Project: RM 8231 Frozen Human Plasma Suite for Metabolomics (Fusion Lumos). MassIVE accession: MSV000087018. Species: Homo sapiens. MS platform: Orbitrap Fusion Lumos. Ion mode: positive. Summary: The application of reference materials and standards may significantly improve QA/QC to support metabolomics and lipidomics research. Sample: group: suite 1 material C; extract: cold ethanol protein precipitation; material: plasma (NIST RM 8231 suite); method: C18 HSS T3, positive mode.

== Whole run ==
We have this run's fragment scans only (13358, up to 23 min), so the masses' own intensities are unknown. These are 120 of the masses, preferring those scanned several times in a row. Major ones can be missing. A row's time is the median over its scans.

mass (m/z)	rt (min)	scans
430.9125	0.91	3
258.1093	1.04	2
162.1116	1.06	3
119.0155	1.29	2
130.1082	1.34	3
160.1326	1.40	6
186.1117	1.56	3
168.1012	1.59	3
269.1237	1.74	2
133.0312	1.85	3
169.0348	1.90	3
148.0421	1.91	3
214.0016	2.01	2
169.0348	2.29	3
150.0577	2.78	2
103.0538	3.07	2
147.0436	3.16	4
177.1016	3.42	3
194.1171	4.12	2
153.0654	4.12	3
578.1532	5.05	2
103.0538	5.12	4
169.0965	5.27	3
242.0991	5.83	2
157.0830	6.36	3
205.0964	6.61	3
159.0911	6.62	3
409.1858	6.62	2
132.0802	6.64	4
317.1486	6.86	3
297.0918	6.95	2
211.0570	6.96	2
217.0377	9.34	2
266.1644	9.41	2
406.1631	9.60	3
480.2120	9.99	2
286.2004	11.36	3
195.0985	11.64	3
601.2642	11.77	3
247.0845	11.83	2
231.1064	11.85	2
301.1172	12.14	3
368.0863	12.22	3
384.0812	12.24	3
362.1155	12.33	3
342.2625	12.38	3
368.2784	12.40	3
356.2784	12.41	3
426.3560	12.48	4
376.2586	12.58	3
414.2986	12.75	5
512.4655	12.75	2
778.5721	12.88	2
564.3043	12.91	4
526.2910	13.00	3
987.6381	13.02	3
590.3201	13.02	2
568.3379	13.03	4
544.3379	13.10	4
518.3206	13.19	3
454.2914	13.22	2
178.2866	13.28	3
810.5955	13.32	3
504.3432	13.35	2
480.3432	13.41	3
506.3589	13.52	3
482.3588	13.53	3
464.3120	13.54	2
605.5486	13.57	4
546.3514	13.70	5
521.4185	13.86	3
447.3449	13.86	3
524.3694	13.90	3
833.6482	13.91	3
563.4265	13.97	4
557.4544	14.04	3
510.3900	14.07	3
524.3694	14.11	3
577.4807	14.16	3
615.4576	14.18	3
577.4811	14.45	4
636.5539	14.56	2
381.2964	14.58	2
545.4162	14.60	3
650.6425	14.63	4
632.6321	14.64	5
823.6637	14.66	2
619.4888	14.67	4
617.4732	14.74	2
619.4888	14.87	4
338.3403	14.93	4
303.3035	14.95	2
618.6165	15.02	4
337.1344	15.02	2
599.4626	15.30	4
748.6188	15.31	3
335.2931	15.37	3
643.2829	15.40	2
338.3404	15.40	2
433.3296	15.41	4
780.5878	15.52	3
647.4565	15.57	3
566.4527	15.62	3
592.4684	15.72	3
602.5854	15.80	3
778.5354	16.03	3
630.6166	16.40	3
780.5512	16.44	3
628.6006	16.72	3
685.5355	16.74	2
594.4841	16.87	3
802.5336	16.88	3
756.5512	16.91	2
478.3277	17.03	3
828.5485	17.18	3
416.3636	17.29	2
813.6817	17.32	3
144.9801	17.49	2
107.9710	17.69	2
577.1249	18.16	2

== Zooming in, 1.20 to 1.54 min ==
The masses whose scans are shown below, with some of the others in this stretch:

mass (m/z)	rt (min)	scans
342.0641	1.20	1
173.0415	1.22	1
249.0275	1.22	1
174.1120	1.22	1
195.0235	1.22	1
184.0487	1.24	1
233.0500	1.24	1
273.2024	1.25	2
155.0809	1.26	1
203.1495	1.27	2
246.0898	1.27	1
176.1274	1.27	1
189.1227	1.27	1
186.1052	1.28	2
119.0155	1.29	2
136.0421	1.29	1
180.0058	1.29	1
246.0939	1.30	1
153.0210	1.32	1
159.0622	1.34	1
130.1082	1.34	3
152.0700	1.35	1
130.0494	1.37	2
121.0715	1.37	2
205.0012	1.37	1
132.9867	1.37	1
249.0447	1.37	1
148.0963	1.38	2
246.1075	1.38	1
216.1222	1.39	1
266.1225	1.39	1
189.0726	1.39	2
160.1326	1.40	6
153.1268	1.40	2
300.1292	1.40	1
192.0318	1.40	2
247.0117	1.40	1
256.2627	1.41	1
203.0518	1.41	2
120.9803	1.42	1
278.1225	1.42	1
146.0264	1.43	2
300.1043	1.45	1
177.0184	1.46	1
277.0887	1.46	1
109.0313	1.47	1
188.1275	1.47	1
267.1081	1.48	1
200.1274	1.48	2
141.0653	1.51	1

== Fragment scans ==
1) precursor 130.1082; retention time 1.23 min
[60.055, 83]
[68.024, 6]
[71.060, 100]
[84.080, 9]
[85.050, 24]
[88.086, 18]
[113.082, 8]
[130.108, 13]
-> Composition C4H12N5+; not identified further. Confidence 1.00.
Peaks:
  71.060 = C3H7N2+ (CH5N3 lost)
  88.086 = C3H10N3+ (CH2N2 lost)
  113.082 = C4H9N4+ (NH3 lost)
  130.108 = C4H12N5+ precursor

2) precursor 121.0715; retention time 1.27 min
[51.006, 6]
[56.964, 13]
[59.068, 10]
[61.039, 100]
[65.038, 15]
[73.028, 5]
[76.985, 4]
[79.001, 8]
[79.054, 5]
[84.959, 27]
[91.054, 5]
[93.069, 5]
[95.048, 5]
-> Composition C2H9N4O2+; not identified further. Confidence 0.96.

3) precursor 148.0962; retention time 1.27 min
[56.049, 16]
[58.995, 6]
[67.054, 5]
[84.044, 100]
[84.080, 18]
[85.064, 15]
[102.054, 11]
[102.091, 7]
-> Composition C6H14NO3+; not identified further. Confidence 1.00. Likely class: Carboxylic acids and derivatives.
Peaks:
  56.049 = C3H6N+ (C3H8O3 lost)
  67.054 = C5H7+
  84.044 = C4H6NO+
  84.080 = C5H10N+ (CH2O2 + H2O lost)
  85.064 = C5H9O+ (CH5NO2 lost)
  102.054 = C4H8NO2+ (C2H6O lost)
  102.091 = C5H12NO+ (CH2O2 lost)

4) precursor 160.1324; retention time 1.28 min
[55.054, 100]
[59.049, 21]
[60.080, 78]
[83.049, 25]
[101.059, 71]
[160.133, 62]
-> Composition C8H18NO2+; not identified further. Confidence 1.00.
Peaks:
  55.054 = C4H7+
  59.049 = C3H7O+
  60.080 = C3H10N+
  83.049 = C5H7O+
  101.059 = C5H9O2+ (C3H9N lost)
  160.133 = C8H18NO2+ precursor

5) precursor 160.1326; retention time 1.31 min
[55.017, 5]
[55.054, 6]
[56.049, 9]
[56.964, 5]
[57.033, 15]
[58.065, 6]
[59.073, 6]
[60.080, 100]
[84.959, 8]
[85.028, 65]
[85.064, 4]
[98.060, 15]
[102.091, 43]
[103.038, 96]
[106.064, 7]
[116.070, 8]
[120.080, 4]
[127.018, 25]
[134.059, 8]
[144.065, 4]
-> Composition C8H18NO2+; not identified further. Confidence 0.99.
Candidates for C8H18NO2 [M]+, with the chance of each:
  2,4-dihydroxypent-4-enyl(trimethyl)azanium, C=C(O)CC(O)C[N+](C)(C)C 14%
  something else 86%
Peaks:
  55.017 = C3H3O+
  55.054 = C4H7+
  56.049 = C3H6N+
  57.033 = C3H5O+
  58.065 = C3H8N+
  60.080 = C3H10N+
  85.028 = C4H5O2+
  85.064 = C5H9O+ (C3H9NO lost)
  98.060 = C5H8NO+
  102.091 = C5H12NO+ (C3H6O lost)
  116.070 = C5H10NO2+ (C3H8 lost)

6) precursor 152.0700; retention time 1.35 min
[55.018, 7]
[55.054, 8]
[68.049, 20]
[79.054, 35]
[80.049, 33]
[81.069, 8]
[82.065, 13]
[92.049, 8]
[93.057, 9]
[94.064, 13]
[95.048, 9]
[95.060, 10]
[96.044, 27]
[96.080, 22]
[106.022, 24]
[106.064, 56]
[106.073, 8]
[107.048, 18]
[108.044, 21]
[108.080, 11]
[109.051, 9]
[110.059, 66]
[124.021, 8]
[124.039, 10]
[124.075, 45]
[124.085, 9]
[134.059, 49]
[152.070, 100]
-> Composition C8H10NO2+; not identified further. Confidence 0.99.
Peaks:
  55.018 = C3H3O+ (C5H7NO lost)
  55.054 = C4H7+ (C4H3NO2 lost)
  68.049 = C4H6N+ (C4H4O2 lost)
  79.054 = C6H7+ (C2H3NO2 lost)
  80.049 = C5H6N+ (C3H4O2 lost)
  81.069 = C6H9+ (C2HNO2 lost)
  82.065 = C5H8N+ (C3H2O2 lost)
  92.049 = C6H6N+ (C2H4O2 lost)
  93.057 = C6H7N+•
  94.064 = C6H8N+ (C2H2O2 lost)
  95.048 = C6H7O+ (C2H3NO lost)
  96.044 = C5H6NO+ (C3H4O lost)
  96.080 = C6H10N+ (C2O2 lost)
  106.064 = C7H8N+ (CH2O2 lost)
  107.048 = C7H7O+ (CH3NO lost)
  108.044 = C6H6NO+ (C2H4O lost)
  108.080 = C7H10N+ (CO2 lost)
  109.051 = C6H7NO+•
  110.059 = C6H8NO+ (C2H2O lost)
  124.039 = C6H6NO2+ (C2H4 lost)
  124.075 = C7H10NO+ (CO lost)
  134.059 = C8H8NO+ (H2O lost)
  152.070 = C8H10NO2+ precursor

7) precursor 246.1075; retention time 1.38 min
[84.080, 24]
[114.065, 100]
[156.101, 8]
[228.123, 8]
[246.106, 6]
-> Ion C9H16N3O5+, likely [M+H]+ of C9H15N3O5; structure open. Confidence 0.88.
Peaks:
  84.080 = C5H10N+
  114.065 = C4H8N3O+
  156.101 = C8H14NO2+ (CH2N2O3 lost)
  246.106 = C9H16N3O5+ precursor

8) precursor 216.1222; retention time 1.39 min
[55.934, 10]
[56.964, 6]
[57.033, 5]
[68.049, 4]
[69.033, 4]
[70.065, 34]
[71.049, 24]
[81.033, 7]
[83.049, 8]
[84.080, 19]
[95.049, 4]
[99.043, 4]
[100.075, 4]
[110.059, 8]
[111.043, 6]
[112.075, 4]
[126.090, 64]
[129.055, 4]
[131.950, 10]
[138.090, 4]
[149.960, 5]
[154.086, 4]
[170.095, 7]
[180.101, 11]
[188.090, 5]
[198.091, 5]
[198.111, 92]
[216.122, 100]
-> Composition C10H18NO4+; not identified further. Confidence 1.00.
Peaks:
  57.033 = C3H5O+
  68.049 = C4H6N+
  69.033 = C4H5O+
  70.065 = C4H8N+
  71.049 = C4H7O+
  81.033 = C5H5O+
  83.049 = C5H7O+
  84.080 = C5H10N+
  95.049 = C6H7O+
  99.043 = C5H7O2+
  100.075 = C5H10NO+
  110.059 = C6H8NO+
  111.043 = C6H7O2+
  112.075 = C6H10NO+
  126.090 = C7H12NO+ (C3H6O3 lost)
  129.055 = C6H9O3+ (C4H9NO lost)
  138.090 = C8H12NO+ (C2H6O3 lost)
  154.086 = C8H12NO2+ (C2H6O2 lost)
  180.101 = C10H14NO2+ (2 H2O lost)
  188.090 = C8H14NO4+ (C2H4 lost)
  198.111 = C10H16NO3+ (H2O lost)
  216.122 = C10H18NO4+ precursor

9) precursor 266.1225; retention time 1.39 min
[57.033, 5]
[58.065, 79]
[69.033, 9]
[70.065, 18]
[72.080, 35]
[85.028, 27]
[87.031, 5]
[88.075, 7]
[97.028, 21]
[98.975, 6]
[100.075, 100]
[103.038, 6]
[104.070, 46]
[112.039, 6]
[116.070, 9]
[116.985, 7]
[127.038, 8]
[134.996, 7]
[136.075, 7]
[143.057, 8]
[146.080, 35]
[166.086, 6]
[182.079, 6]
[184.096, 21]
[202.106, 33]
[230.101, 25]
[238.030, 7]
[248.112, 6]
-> Composition C10H20NO7+; not identified further. Confidence 1.00.
Peaks:
  57.033 = C3H5O+
  58.065 = C3H8N+
  69.033 = C4H5O+
  70.065 = C4H8N+
  72.080 = C4H10N+
  85.028 = C4H5O2+
  88.075 = C4H10NO+
  97.028 = C5H5O2+
  100.075 = C5H10NO+
  103.038 = C4H7O3+
  104.070 = C4H10NO2+
  112.039 = C5H6NO2+
  116.070 = C5H10NO2+
  127.038 = C6H7O3+
  136.075 = C8H10NO+
  146.080 = C6H12NO3+
  166.086 = C9H12NO2+
  182.079 = C9H12NO3+
  184.096 = C9H14NO3+
  202.106 = C9H16NO4+ (CH2O2 + H2O lost)
  230.101 = C10H16NO5+ (2 H2O lost)
  248.112 = C10H18NO6+ (H2O lost)

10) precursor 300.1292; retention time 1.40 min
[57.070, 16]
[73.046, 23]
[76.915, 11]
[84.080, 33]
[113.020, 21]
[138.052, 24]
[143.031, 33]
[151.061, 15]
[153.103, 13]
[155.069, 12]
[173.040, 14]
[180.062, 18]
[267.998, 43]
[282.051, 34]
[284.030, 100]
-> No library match. No confident formula. Low-mass fragments fit 151.061 C6H7N4O+, 84.080 C5H10N+, 57.070 C4H9+. Often a marker: 84.080 (lysine or pipecolate immonium); isomers are possible.

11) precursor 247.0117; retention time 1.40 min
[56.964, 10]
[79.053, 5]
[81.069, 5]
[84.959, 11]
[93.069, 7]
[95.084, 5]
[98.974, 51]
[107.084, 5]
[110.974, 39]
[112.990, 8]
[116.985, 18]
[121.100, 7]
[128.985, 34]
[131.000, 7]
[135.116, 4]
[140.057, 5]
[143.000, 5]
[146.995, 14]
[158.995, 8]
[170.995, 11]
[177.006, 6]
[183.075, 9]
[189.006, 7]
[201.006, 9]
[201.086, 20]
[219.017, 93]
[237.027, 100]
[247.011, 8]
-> Likely calcium adduct ion: CaC7H11O7+. Confidence 0.86.

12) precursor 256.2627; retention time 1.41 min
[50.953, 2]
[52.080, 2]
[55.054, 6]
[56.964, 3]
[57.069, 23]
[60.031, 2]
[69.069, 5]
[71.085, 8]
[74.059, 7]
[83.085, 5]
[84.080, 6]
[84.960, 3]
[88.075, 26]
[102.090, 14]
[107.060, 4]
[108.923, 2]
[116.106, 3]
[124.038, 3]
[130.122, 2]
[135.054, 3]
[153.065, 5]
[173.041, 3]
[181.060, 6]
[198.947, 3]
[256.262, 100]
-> Likely Palmitamide, CCCCCCCCCCCCCCCC(N)=O or a close isomer (C16H33NO, [M+H]+). Confidence 0.75.
Candidates for C16H33NO [M+H]+, with the chance of each:
  Palmitamide, CCCCCCCCCCCCCCCC(N)=O 43%
  something else 57%
Peaks:
  55.054 = C4H7+
  57.069 = C4H9+
  69.069 = C5H9+
  71.085 = C5H11+
  74.059 = C3H8NO+
  83.085 = C6H11+
  84.080 = C5H10N+
  88.075 = C4H10NO+
  102.090 = C5H12NO+
  116.106 = C6H14NO+
  130.122 = C7H16NO+
  256.262 = C16H34NO+ precursor

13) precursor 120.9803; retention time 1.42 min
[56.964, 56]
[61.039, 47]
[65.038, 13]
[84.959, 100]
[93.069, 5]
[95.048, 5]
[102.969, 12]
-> Likely calcium adduct ion: CaCH5O4+. Confidence 0.56.

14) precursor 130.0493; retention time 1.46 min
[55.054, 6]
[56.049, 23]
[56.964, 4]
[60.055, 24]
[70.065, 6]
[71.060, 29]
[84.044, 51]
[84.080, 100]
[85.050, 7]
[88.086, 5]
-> Composition C5H8NO3+; not identified further. Much of the strong signal is not assigned to this ion.

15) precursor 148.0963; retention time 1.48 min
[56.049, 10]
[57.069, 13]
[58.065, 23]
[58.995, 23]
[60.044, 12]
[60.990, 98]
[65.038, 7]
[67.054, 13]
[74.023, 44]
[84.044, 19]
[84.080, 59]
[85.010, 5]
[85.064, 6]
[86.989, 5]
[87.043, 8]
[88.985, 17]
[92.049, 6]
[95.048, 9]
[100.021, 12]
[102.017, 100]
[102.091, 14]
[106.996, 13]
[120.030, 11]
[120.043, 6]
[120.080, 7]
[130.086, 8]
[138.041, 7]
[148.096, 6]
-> Composition C6H14NO3+; not identified further. Much of the strong signal is not assigned to this ion.

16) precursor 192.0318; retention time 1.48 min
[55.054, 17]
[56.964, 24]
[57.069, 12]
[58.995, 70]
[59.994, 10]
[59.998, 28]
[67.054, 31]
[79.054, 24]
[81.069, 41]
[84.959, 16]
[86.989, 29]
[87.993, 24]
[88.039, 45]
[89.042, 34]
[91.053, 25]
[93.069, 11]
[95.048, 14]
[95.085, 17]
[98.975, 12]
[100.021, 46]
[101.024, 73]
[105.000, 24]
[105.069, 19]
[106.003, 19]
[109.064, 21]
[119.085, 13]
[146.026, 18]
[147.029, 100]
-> Ion C6H10NO4S+, likely [M+H]+ of C6H9NO4S; structure open. Confidence 0.93. Likely class: Carboxylic acids and derivatives.
Candidates for C6H9NO4S [M+H]+, with the chance of each:
  2-methyl-1,3-thiazolidine-2,4-dicarboxylic acid, CC1(C(=O)O)NC(C(=O)O)CS1 27%
  2-(carboxymethyl)-1,3-thiazolidine-4-carboxylic acid, O=C(O)CC1NC(C(=O)O)CS1 9%
  thiomorpholine-3,5-dicarboxylic acid, O=C(O)C1CSCC(C(=O)O)N1 8%
  something else 56%
Peaks:
  55.054 = C4H7+
  57.069 = C4H9+
  58.995 = C2H3S+
  67.054 = C5H7+
  79.054 = C6H7+
  81.069 = C6H9+
  86.989 = C3H3OS+
  88.039 = C3H6NO2+
  89.042 = C4H9S+
  95.048 = C6H7O+ (H3NO3S lost)
  98.975 = H3O4S+ (C6H7N lost)
  100.021 = C4H6NS+ (C2H4O4 lost)
  105.000 = C3H5O2S+ (C3H5NO2 lost)
  146.026 = C5H8NO2S+ (CH2O2 lost)

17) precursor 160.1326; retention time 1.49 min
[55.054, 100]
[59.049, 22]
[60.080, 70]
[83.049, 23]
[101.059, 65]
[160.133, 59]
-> Composition C8H18NO2+; not identified further. Confidence 1.00.
Peaks:
  55.054 = C4H7+
  59.049 = C3H7O+
  60.080 = C3H10N+
  83.049 = C5H7O+
  101.059 = C5H9O2+ (C3H9N lost)
  160.133 = C8H18NO2+ precursor

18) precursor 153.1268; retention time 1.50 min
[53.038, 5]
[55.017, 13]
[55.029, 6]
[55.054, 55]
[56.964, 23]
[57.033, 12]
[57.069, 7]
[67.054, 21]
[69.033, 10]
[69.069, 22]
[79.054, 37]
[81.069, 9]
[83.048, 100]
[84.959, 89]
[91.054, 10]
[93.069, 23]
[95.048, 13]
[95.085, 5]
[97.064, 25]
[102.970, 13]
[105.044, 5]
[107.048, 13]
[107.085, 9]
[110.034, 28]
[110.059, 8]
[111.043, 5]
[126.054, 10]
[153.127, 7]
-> Ion C10H17O+, likely [M+H]+ of C10H16O; structure open. Confidence 0.72.
Candidates for C10H16O [M+H]+, with the chance of each:
  2,4-Decadienal, CCCCCC=CC=CC=O 24%
  dec-1-en-4-yn-3-ol, C=CC(O)C#CCCCCC 5%
  something else 71%
Peaks:
  53.038 = C4H5+
  55.017 = C3H3O+ (C7H14 lost)
  55.054 = C4H7+ (C6H10O lost)
  57.033 = C3H5O+ (C7H12 lost)
  57.069 = C4H9+ (C6H8O lost)
  67.054 = C5H7+ (C5H10O lost)
  69.033 = C4H5O+ (C6H12 lost)
  69.069 = C5H9+ (C5H8O lost)
  79.054 = C6H7+ (C4H10O lost)
  81.069 = C6H9+ (C4H8O lost)
  83.048 = C5H7O+ (C5H10 lost)
  91.054 = C7H7+
  93.069 = C7H9+ (C3H8O lost)
  95.048 = C6H7O+ (C4H10 lost)
  95.085 = C7H11+ (C3H6O lost)
  97.064 = C6H9O+ (C4H8 lost)
  107.085 = C8H11+ (C2H6O lost)
  153.127 = C10H17O+ precursor

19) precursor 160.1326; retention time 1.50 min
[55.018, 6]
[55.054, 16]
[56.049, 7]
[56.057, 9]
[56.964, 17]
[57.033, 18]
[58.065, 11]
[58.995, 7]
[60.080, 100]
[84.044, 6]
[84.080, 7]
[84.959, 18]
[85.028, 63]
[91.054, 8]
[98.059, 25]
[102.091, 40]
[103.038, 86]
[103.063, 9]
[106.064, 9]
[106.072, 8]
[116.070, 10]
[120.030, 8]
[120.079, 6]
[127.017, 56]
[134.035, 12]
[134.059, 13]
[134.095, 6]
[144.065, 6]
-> Composition C8H18NO2+; not identified further. Confidence 0.99.
Candidates for C8H18NO2 [M]+, with the chance of each:
  2,4-dihydroxypent-4-enyl(trimethyl)azanium, C=C(O)CC(O)C[N+](C)(C)C 14%
  something else 86%
Peaks:
  55.018 = C3H3O+
  55.054 = C4H7+
  56.049 = C3H6N+
  57.033 = C3H5O+
  58.065 = C3H8N+
  60.080 = C3H10N+
  84.044 = C4H6NO+
  84.080 = C5H10N+ (C3H8O2 lost)
  85.028 = C4H5O2+
  98.059 = C5H8NO+
  102.091 = C5H12NO+ (C3H6O lost)
  116.070 = C5H10NO2+ (C3H8 lost)

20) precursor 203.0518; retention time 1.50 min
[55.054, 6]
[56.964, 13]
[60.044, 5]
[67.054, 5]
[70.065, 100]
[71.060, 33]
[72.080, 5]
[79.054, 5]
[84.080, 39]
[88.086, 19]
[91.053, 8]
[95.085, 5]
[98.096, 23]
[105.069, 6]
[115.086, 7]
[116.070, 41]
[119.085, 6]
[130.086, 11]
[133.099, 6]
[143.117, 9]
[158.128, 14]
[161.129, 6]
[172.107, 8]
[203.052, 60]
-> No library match. No confident formula. Low-mass fragments fit 105.069 C8H9+, 91.053 C7H7+, 71.060 C3H7N2+, 60.044 C2H6NO+.

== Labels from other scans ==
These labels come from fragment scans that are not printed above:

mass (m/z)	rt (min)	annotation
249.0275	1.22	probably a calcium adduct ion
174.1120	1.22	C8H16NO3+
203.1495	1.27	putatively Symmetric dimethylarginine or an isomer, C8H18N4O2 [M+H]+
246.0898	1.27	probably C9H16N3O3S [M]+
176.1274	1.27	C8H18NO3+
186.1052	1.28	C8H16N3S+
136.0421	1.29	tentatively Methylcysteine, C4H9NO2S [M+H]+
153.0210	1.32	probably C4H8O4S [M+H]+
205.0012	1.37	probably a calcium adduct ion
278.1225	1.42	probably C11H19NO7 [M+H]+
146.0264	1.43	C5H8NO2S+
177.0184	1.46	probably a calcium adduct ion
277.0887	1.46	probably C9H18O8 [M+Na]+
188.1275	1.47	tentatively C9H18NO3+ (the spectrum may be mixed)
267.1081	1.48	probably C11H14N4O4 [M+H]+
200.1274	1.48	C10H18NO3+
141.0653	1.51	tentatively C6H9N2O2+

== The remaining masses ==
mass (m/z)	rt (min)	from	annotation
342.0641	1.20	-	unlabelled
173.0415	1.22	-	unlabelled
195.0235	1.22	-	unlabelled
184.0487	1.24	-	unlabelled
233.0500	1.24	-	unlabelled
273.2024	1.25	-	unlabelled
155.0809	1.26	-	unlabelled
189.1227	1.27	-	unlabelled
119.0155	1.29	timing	probably [M+H-NH3]+ of the molecule that gives 136.0421 (tentatively Methylcysteine)
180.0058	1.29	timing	probably [M+2Na-H]+ of the molecule that gives 136.0421 (tentatively Methylcysteine)
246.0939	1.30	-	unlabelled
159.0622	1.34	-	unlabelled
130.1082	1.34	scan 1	C4H12N5+
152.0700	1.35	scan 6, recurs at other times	C8H10NO2+ (perhaps background, or a peak's tail)
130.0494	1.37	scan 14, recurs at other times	probably C5H8NO3+ (the spectrum may be mixed) (perhaps background, or a peak's tail)
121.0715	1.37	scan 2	C2H9N4O2+
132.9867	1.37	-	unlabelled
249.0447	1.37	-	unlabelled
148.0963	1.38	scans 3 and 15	C6H14NO3+
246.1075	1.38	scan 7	probably C9H15N3O5 [M+H]+
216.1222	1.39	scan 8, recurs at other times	C10H18NO4+ (perhaps background, or a peak's tail)
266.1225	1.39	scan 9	C10H20NO7+
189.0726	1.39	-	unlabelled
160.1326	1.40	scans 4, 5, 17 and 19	C8H18NO2+
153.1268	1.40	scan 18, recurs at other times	probably C10H16O [M+H]+ (perhaps background, or a peak's tail)
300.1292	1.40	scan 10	unlabelled
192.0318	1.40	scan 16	probably C6H9NO4S [M+H]+
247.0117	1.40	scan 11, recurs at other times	probably a calcium adduct ion (perhaps background, or a peak's tail)
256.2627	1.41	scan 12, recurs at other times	likely Palmitamide or an isomer, C16H33NO [M+H]+, usually a lab contaminant (perhaps background, or a peak's tail)
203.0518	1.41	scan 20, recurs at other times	unlabelled (perhaps background, or a peak's tail)
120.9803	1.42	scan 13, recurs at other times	probably a calcium adduct ion (perhaps background, or a peak's tail)
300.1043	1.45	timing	probably [M+Na]+ of the molecule that gives 278.1225 (C11H19NO7)
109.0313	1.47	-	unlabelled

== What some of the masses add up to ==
- At 1.29 min, 3 masses probably come from one molecule, tentatively Methylcysteine (C4H9NO2S): 136.0421 [M+H]+, 180.0058 [M+2Na-H]+ and 119.0155 [M+H-NH3]+.
- At 1.42 min, 2 masses probably come from one molecule, C11H19NO7: 278.1225 [M+H]+ and 300.1043 [M+Na]+.